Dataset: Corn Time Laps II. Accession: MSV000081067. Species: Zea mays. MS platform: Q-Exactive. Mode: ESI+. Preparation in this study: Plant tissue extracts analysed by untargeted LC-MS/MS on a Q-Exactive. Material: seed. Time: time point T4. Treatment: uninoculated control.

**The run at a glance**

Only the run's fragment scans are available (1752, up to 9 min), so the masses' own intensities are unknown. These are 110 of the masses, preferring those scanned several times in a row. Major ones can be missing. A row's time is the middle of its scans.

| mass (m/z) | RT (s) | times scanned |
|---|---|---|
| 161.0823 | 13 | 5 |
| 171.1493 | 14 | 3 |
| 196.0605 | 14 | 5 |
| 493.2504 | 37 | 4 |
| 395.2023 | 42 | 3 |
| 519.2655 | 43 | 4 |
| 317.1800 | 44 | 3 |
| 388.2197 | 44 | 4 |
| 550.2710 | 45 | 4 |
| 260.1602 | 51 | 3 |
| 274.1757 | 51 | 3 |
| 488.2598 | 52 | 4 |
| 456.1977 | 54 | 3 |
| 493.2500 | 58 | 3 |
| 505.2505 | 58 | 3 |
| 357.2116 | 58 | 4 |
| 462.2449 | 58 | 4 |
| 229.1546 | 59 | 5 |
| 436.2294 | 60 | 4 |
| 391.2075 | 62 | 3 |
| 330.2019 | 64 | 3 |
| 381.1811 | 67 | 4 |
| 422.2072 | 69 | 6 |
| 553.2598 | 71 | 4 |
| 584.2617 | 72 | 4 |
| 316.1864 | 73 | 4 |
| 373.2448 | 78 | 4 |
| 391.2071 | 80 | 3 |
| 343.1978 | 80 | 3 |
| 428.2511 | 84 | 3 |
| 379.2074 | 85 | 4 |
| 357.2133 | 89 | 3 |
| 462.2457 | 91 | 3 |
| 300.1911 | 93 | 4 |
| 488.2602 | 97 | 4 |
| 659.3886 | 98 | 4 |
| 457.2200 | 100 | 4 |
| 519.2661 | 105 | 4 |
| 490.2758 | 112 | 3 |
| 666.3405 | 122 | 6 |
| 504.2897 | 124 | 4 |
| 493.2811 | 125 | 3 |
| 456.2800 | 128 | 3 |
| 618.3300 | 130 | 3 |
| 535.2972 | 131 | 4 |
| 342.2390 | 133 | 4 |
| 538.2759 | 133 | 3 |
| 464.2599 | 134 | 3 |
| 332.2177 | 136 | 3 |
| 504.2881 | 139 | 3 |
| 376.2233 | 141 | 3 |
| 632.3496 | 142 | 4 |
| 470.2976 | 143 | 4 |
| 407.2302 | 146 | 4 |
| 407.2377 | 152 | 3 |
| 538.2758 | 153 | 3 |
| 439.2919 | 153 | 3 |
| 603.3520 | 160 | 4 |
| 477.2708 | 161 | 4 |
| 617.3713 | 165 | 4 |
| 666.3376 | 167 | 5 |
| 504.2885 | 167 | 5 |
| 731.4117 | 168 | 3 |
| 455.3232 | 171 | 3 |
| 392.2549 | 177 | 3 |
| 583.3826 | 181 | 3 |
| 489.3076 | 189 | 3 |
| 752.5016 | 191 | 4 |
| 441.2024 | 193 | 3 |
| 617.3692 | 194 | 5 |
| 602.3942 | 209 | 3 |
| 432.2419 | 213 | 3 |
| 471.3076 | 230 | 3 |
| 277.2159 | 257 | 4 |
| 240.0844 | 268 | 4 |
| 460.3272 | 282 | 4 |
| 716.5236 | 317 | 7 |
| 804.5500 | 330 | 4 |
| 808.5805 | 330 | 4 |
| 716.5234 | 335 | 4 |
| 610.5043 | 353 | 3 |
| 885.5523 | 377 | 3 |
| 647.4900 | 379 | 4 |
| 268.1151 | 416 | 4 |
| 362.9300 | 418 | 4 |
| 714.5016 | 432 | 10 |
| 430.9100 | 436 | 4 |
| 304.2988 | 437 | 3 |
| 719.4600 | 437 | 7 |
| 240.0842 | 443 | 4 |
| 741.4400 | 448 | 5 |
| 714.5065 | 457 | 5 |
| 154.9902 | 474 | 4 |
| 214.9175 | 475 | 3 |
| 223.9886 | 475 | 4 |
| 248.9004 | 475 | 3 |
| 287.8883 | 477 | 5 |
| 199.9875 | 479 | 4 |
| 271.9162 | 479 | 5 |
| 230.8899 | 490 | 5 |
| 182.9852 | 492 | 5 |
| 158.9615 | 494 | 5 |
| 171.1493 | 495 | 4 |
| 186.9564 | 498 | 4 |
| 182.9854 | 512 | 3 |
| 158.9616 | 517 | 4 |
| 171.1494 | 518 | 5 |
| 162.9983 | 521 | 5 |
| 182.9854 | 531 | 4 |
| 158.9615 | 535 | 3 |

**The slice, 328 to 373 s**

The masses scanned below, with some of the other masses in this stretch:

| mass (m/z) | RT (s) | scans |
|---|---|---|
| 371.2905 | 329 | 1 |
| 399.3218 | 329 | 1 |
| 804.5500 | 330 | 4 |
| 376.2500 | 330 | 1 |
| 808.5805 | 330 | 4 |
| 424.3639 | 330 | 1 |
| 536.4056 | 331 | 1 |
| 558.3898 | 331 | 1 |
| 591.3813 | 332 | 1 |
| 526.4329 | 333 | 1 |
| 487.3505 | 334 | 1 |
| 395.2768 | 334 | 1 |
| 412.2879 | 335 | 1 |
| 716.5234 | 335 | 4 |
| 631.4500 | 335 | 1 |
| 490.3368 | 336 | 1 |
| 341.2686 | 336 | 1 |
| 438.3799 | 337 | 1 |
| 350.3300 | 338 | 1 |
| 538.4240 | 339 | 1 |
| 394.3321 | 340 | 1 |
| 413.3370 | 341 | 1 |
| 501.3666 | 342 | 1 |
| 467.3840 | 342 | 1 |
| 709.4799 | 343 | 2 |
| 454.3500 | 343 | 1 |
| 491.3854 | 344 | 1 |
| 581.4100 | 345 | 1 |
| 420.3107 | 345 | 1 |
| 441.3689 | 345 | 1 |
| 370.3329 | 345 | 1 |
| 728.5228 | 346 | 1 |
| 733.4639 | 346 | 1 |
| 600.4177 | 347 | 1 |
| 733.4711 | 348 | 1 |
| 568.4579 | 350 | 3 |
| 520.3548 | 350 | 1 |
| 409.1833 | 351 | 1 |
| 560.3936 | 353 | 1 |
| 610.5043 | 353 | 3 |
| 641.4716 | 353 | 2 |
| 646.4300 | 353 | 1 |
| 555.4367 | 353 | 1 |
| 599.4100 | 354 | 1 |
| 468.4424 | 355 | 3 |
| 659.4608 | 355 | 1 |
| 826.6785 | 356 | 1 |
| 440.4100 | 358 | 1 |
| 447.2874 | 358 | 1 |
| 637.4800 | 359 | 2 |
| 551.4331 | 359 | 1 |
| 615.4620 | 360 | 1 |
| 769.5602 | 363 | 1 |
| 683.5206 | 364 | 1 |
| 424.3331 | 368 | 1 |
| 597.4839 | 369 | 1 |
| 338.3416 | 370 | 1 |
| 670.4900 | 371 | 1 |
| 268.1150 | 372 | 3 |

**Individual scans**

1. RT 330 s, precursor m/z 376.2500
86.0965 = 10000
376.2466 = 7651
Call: By mass alone: 86.0965 C5H12N+. Commonly read as 86.0965 (leucine or isoleucine immonium), though other structures fit. Formula candidates: C19H38NO4S+ 0.28; C22H34NO4+ 0.17. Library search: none.

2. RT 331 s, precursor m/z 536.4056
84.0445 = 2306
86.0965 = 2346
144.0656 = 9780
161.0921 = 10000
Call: Ion formula probably C30H54N3O5+.
Annotated peaks:
  84.0445: C4H6NO+
  86.0965: C5H12N+
  144.0656: C6H10NO3+
  161.0921: C6H13N2O3+

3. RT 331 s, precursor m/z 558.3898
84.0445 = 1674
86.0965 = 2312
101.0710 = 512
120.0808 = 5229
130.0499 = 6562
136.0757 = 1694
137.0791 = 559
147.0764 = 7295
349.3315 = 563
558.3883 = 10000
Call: Ion formula probably C30H53N3NaO5+. This ion alone may not settle the call.
Annotated peaks:
  84.0445: C4H6NO+
  86.0965: C5H12N+
  101.0710: C4H9N2O+
  120.0808: C8H10N+
  130.0499: C5H8NO3+
  136.0757: C8H10NO+
  147.0764: C5H11N2O3+
  558.3883: C30H53N3NaO5+ (precursor)

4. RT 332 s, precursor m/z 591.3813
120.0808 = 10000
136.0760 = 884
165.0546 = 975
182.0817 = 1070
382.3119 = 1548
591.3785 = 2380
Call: By mass alone: 136.0760 C8H10NO+, 120.0808 C8H10N+. Commonly read as 120.0808 (phenylalanine immonium), though other structures fit. Formula: undetermined. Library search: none.

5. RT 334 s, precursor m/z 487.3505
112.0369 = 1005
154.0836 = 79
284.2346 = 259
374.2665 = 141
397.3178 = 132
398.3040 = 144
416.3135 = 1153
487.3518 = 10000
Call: Ion formula probably C27H48N2NaO4+.
Annotated peaks:
  112.0369: C3H7NNaO2+
  154.0836: C6H13NNaO2+
  284.2346: C18H31NNa+
  374.2665: C21H37NNaO3+
  397.3178: C24H42N2NaO+ (loss of C3H6O3)
  487.3518: C27H48N2NaO4+ (precursor)
Candidates for C27H48N2O4 [M+Na]+, with the chance of each:
  CCCCCC=CCC=CCCCCCCCC(=O)NC(C(=O)NC(C)C(=O)O)C(C)CC (in silico) (13%)
  something else (87%)

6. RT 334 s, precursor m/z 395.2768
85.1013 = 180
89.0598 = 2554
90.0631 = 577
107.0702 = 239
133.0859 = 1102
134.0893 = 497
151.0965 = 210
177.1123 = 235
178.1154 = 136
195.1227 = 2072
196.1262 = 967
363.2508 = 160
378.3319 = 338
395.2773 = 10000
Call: Tentatively the lipid MG 18:1;O (C21H40O5, [M+Na]+).
Annotated peaks:
  85.1013: C6H13+
  107.0702: C4H11O3+
  151.0965: C6H15O4+
  195.1227: C8H19O5+
  363.2508: C20H36NaO4+ (loss of CH4O)
  395.2773: C21H40NaO5+ (precursor)

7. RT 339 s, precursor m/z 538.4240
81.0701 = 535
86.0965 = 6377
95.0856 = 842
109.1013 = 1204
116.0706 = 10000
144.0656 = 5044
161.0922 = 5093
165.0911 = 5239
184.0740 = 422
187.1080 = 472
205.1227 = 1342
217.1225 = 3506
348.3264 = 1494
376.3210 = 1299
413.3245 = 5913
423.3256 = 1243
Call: By mass alone: 161.0922 C6H13N2O3+, 144.0656 C6H10NO3+, 116.0706 C5H10NO2+, 109.1013 C8H13+, 95.0856 C7H11+, 86.0965 C5H12N+, 81.0701 C6H9+. Formula: undetermined. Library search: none.

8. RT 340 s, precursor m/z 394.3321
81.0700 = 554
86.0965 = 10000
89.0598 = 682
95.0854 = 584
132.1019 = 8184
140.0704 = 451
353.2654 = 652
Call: Tentatively the lipid FA 18:2 amide of leucine (C24H43NO3, [M+H]+).
Annotated peaks:
  81.0700: C6H9+
  86.0965: C5H12N+
  95.0854: C7H11+
  132.1019: C6H14NO2+
  140.0704: C7H10NO2+

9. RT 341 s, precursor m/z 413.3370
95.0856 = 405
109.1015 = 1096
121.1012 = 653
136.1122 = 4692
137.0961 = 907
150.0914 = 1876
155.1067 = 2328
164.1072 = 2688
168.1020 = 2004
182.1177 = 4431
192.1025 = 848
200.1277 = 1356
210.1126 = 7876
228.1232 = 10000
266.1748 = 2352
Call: Ion formula probably C23H45N2O4+.
Annotated peaks:
  95.0856: C7H11+
  109.1015: C8H13+
  121.1012: C9H13+
  136.1122: C9H14N+
  137.0961: C9H13O+
  150.0914: C9H12NO+
  155.1067: C9H15O2+
  164.1072: C10H14NO+
  168.1020: C9H14NO2+
  182.1177: C10H16NO2+
  192.1025: C11H14NO2+
  200.1277: C10H18NO3+
  210.1126: C11H16NO3+
  228.1232: C11H18NO4+

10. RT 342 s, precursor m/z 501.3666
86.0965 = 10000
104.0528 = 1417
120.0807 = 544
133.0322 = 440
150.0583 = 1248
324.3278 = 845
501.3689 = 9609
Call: Ion C28H50N2NaO4+, likely [M+Na]+ of C28H50N2O4; structure open. This ion alone may not settle the call.
Annotated peaks:
  86.0965: C5H12N+
  120.0807: C8H10N+
  324.3278: C21H42NO+
  501.3689: C28H50N2NaO4+ (precursor)

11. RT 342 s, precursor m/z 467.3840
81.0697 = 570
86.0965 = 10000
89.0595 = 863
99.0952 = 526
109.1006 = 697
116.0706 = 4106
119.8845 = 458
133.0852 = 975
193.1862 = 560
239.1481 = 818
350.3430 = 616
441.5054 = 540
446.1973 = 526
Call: Ion formula probably C27H51N2O4+.
Annotated peaks:
  81.0697: C6H9+
  86.0965: C5H12N+
  109.1006: C8H13+
  116.0706: C5H10NO2+
  350.3430: C23H44NO+

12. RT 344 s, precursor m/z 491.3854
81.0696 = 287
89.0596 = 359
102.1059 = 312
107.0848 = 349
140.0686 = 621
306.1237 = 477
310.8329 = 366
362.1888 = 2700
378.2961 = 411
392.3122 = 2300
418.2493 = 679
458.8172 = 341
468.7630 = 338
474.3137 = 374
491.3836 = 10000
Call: By mass alone: 107.0848 C8H11+, 89.0596 C4H9O2+, 81.0696 C6H9+. Formula: undetermined. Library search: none.

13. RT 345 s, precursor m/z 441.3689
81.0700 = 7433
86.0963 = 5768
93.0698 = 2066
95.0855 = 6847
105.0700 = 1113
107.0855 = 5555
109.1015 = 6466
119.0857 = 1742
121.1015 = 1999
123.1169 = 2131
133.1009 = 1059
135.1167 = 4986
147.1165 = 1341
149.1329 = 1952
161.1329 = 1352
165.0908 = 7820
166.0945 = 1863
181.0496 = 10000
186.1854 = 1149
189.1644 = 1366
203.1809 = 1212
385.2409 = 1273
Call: By mass alone: 161.1329 C12H17+, 149.1329 C11H17+, 147.1165 C11H15+, 135.1167 C10H15+, 133.1009 C10H13+, 123.1169 C9H15+, 121.1015 C9H13+, 119.0857 C9H11+, 109.1015 C8H13+, 107.0855 C8H11+, 105.0700 C8H9+, 95.0855 C7H11+, 93.0698 C7H9+, 86.0963 C5H12N+, 81.0700 C6H9+. Commonly read as 86.0963 (leucine or isoleucine immonium), though other structures fit. Formula: undetermined. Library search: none.

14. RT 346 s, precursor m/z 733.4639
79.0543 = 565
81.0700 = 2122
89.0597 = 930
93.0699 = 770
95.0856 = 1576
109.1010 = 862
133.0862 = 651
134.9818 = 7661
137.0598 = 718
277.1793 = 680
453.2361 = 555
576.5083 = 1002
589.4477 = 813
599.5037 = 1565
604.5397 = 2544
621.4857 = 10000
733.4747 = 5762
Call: By mass alone: 133.0862 C6H13O3+, 109.1010 C8H13+, 95.0856 C7H11+, 93.0699 C7H9+, 89.0597 C4H9O2+, 81.0700 C6H9+, 79.0543 C6H7+. Formula: undetermined. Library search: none.

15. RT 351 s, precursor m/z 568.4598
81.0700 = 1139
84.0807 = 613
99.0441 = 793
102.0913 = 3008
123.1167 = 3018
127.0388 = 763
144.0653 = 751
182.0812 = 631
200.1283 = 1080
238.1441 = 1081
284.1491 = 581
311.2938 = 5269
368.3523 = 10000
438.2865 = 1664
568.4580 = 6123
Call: Ion C33H62NO6+, likely [M+H]+ of C33H61NO6; structure open. This scan alone may not settle the call.
Annotated peaks:
  81.0700: C6H9+
  84.0807: C5H10N+
  99.0441: C5H7O2+
  102.0913: C5H12NO+
  123.1167: C9H15+
  127.0388: C6H7O3+
  144.0653: C6H10NO3+
  182.0812: C9H12NO3+
  200.1283: C10H18NO3+
  238.1441: C13H20NO3+
  284.1491: C14H22NO5+
  311.2938: C20H39O2+
  368.3523: C23H46NO2+
  568.4580: C33H62NO6+ (precursor)
Candidates for C33H61NO6 [M+H]+, with the chance of each:
  CCCCCCCCCCCCCCCCCC(=O)OCCN1C(C)(C)CC(OC(=O)CCC(=O)O)CC1(C)C (in silico) (18%)
  something else (82%)

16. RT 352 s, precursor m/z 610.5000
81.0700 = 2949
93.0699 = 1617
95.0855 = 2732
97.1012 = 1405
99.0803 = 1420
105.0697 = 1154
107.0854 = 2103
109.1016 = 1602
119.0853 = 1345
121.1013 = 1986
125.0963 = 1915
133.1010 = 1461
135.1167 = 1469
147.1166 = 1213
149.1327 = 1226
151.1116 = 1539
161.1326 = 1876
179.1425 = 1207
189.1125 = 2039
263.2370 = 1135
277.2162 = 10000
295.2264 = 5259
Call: Ion C36H68NO6+, likely [M+NH4]+ of C36H64O6; structure open.
Annotated peaks:
  81.0700: C6H9+
  93.0699: C7H9+
  95.0855: C7H11+
  97.1012: C7H13+
  99.0803: C6H11O+
  105.0697: C8H9+
  107.0854: C8H11+
  109.1016: C8H13+
  119.0853: C9H11+
  121.1013: C9H13+
  125.0963: C8H13O+
  133.1010: C10H13+
  135.1167: C10H15+
  147.1166: C11H15+
  149.1327: C11H17+
  151.1116: C10H15O+
  161.1326: C12H17+
  179.1425: C12H19O+
  189.1125: C9H17O4+
  263.2370: C18H31O+
  277.2162: C18H29O2+
  295.2264: C18H31O3+

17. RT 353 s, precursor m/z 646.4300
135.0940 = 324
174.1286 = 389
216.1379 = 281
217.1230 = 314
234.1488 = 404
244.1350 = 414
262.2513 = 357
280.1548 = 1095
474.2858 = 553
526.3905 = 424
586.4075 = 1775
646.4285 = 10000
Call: Ion C35H61NNaO8+, likely [M+Na]+ of C35H61NO8; structure open.
Annotated peaks:
  174.1286: C12H16N+
  216.1379: C14H18NO+
  217.1230: C14H17O2+
  234.1488: C14H20NO2+
  262.2513: C16H33NNa+
  280.1548: C15H22NO4+
  474.2858: C25H41NNaO6+
  526.3905: C33H52NO4+
  586.4075: C33H57NNaO6+ (loss of C2H4O2)
  646.4285: C35H61NNaO8+ (precursor)

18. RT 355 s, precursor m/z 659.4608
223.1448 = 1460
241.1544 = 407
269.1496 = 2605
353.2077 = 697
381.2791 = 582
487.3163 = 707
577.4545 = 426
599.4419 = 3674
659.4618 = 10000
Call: Ion C36H64N2NaO7+, likely [M+Na]+ of C36H64N2O7; structure open.
Annotated peaks:
  241.1544: C12H21N2O3+
  269.1496: C13H21N2O4+
  487.3163: C26H44N2NaO5+
  659.4618: C36H64N2NaO7+ (precursor)

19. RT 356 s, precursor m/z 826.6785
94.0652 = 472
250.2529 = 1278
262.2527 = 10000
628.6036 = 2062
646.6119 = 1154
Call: Ion C48H92NO9+, likely [M+H]+ of C48H91NO9; structure open.
Annotated peaks:
  94.0652: C6H8N+
  250.2529: C17H32N+
  262.2527: C18H32N+
  628.6036: C42H78NO2+
  646.6119: C42H80NO3+

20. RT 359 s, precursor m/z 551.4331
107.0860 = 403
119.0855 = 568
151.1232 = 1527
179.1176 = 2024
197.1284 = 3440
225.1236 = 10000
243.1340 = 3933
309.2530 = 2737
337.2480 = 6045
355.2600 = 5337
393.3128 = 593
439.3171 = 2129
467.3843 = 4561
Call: By mass alone: 151.1232 C9H15N2+, 119.0855 C9H11+. Formula: undetermined. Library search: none.

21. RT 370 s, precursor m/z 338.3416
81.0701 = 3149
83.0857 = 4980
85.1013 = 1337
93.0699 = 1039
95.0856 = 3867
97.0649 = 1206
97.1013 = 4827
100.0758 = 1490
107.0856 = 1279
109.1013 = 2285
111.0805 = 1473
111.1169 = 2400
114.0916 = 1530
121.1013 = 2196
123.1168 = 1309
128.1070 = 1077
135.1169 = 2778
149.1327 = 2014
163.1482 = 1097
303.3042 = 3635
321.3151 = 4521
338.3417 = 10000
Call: Ion C22H44NO+, likely [M+H]+ of C22H43NO; structure open.
Annotated peaks:
  81.0701: C6H9+
  83.0857: C6H11+
  85.1013: C6H13+
  93.0699: C7H9+
  95.0856: C7H11+
  97.0649: C6H9O+
  97.1013: C7H13+
  100.0758: C5H10NO+
  107.0856: C8H11+
  109.1013: C8H13+
  111.0805: C7H11O+
  111.1169: C8H15+
  114.0916: C6H12NO+
  121.1013: C9H13+
  123.1168: C9H15+
  128.1070: C7H14NO+
  135.1169: C10H15+
  149.1327: C11H17+
  163.1482: C12H19+
  303.3042: C22H39+ (loss of H2O + NH3)
  321.3151: C22H41O+ (loss of NH3)
  338.3417: C22H44NO+ (precursor)

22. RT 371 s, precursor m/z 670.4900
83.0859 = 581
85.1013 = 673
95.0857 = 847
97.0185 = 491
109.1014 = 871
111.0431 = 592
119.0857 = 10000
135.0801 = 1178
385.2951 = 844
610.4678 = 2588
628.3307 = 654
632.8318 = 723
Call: Precursor loses C2H4O2 to 610.4678. By mass alone: 119.0857 C9H11+, 109.1014 C8H13+, 95.0857 C7H11+, 85.1013 C6H13+, 83.0859 C6H11+. Formula candidates: C37H68NO9+ 0.36. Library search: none.

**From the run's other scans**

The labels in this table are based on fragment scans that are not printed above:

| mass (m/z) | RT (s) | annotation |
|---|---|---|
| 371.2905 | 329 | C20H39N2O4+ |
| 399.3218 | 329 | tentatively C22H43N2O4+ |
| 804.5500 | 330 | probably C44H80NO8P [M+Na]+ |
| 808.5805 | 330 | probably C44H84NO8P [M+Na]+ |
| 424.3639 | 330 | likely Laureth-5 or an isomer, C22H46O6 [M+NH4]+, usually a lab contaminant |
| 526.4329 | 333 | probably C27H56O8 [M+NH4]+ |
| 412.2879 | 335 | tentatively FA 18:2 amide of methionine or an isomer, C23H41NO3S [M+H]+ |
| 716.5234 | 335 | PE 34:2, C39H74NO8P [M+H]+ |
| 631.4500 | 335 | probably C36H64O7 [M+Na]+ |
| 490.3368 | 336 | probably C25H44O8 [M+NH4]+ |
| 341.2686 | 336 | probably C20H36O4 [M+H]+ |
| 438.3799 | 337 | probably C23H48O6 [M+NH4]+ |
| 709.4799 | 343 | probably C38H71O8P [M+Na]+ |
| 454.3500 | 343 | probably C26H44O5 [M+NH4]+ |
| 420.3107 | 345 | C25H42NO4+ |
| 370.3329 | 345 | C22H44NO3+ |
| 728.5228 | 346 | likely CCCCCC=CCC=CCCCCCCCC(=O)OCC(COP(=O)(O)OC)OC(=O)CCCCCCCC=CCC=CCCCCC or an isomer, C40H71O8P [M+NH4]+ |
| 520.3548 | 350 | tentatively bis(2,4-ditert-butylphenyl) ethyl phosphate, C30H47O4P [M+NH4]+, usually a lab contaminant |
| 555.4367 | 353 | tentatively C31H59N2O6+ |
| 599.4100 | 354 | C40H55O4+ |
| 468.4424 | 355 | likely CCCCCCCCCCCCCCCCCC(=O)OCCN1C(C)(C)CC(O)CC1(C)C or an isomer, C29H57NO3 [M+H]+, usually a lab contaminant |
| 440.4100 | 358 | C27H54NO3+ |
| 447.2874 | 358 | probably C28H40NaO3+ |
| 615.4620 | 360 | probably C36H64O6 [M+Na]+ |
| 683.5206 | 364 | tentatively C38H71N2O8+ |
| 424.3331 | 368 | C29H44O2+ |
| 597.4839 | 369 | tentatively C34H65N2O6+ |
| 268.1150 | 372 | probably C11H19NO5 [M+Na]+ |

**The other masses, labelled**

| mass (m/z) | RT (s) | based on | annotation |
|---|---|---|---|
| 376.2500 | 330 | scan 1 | unassigned |
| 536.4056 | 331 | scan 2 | tentatively C30H54N3O5+ |
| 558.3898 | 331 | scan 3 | tentatively C30H53N3NaO5+ |
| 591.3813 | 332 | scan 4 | unassigned |
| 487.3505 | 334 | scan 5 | tentatively C27H48N2NaO4+ |
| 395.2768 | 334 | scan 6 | tentatively MG 18:1;O, C21H40O5 [M+Na]+ |
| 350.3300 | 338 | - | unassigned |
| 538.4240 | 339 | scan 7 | unassigned |
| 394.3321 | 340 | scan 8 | tentatively FA 18:2 amide of leucine, C24H43NO3 [M+H]+ |
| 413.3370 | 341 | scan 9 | tentatively C23H45N2O4+ |
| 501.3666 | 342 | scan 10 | probably C28H50N2O4 [M+Na]+ |
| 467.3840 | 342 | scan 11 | tentatively C27H51N2O4+ |
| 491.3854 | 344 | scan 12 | unassigned |
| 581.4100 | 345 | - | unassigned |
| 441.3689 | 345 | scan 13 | unassigned |
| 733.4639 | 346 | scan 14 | unassigned |
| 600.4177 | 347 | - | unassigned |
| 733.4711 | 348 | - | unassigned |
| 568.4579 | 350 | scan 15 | probably C33H61NO6 [M+H]+ |
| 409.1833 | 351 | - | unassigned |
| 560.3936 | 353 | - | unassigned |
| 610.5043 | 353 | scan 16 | probably C36H64O6 [M+NH4]+ |
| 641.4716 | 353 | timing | probably [M+NH4]+ of the molecule that gives 646.4300 (C35H61NO8) |
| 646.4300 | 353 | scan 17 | probably C35H61NO8 [M+Na]+ |
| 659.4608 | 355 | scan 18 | probably C36H64N2O7 [M+Na]+ |
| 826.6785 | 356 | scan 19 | probably C48H91NO9 [M+H]+ |
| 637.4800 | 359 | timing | probably [M+H]+ of the molecule that gives 659.4608 (C36H64N2O7) |
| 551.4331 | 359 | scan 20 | unassigned |
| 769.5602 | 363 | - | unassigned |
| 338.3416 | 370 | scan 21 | probably C22H43NO [M+H]+ |
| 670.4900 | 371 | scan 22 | unassigned |

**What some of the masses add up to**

- At 353 s, 2 masses probably come from one molecule, C35H61NO8: 646.4300 [M+Na]+ and 641.4716 [M+NH4]+.
- At 355 s, 2 masses probably come from one molecule, C36H64N2O7: 659.4608 [M+Na]+ and 637.4800 [M+H]+.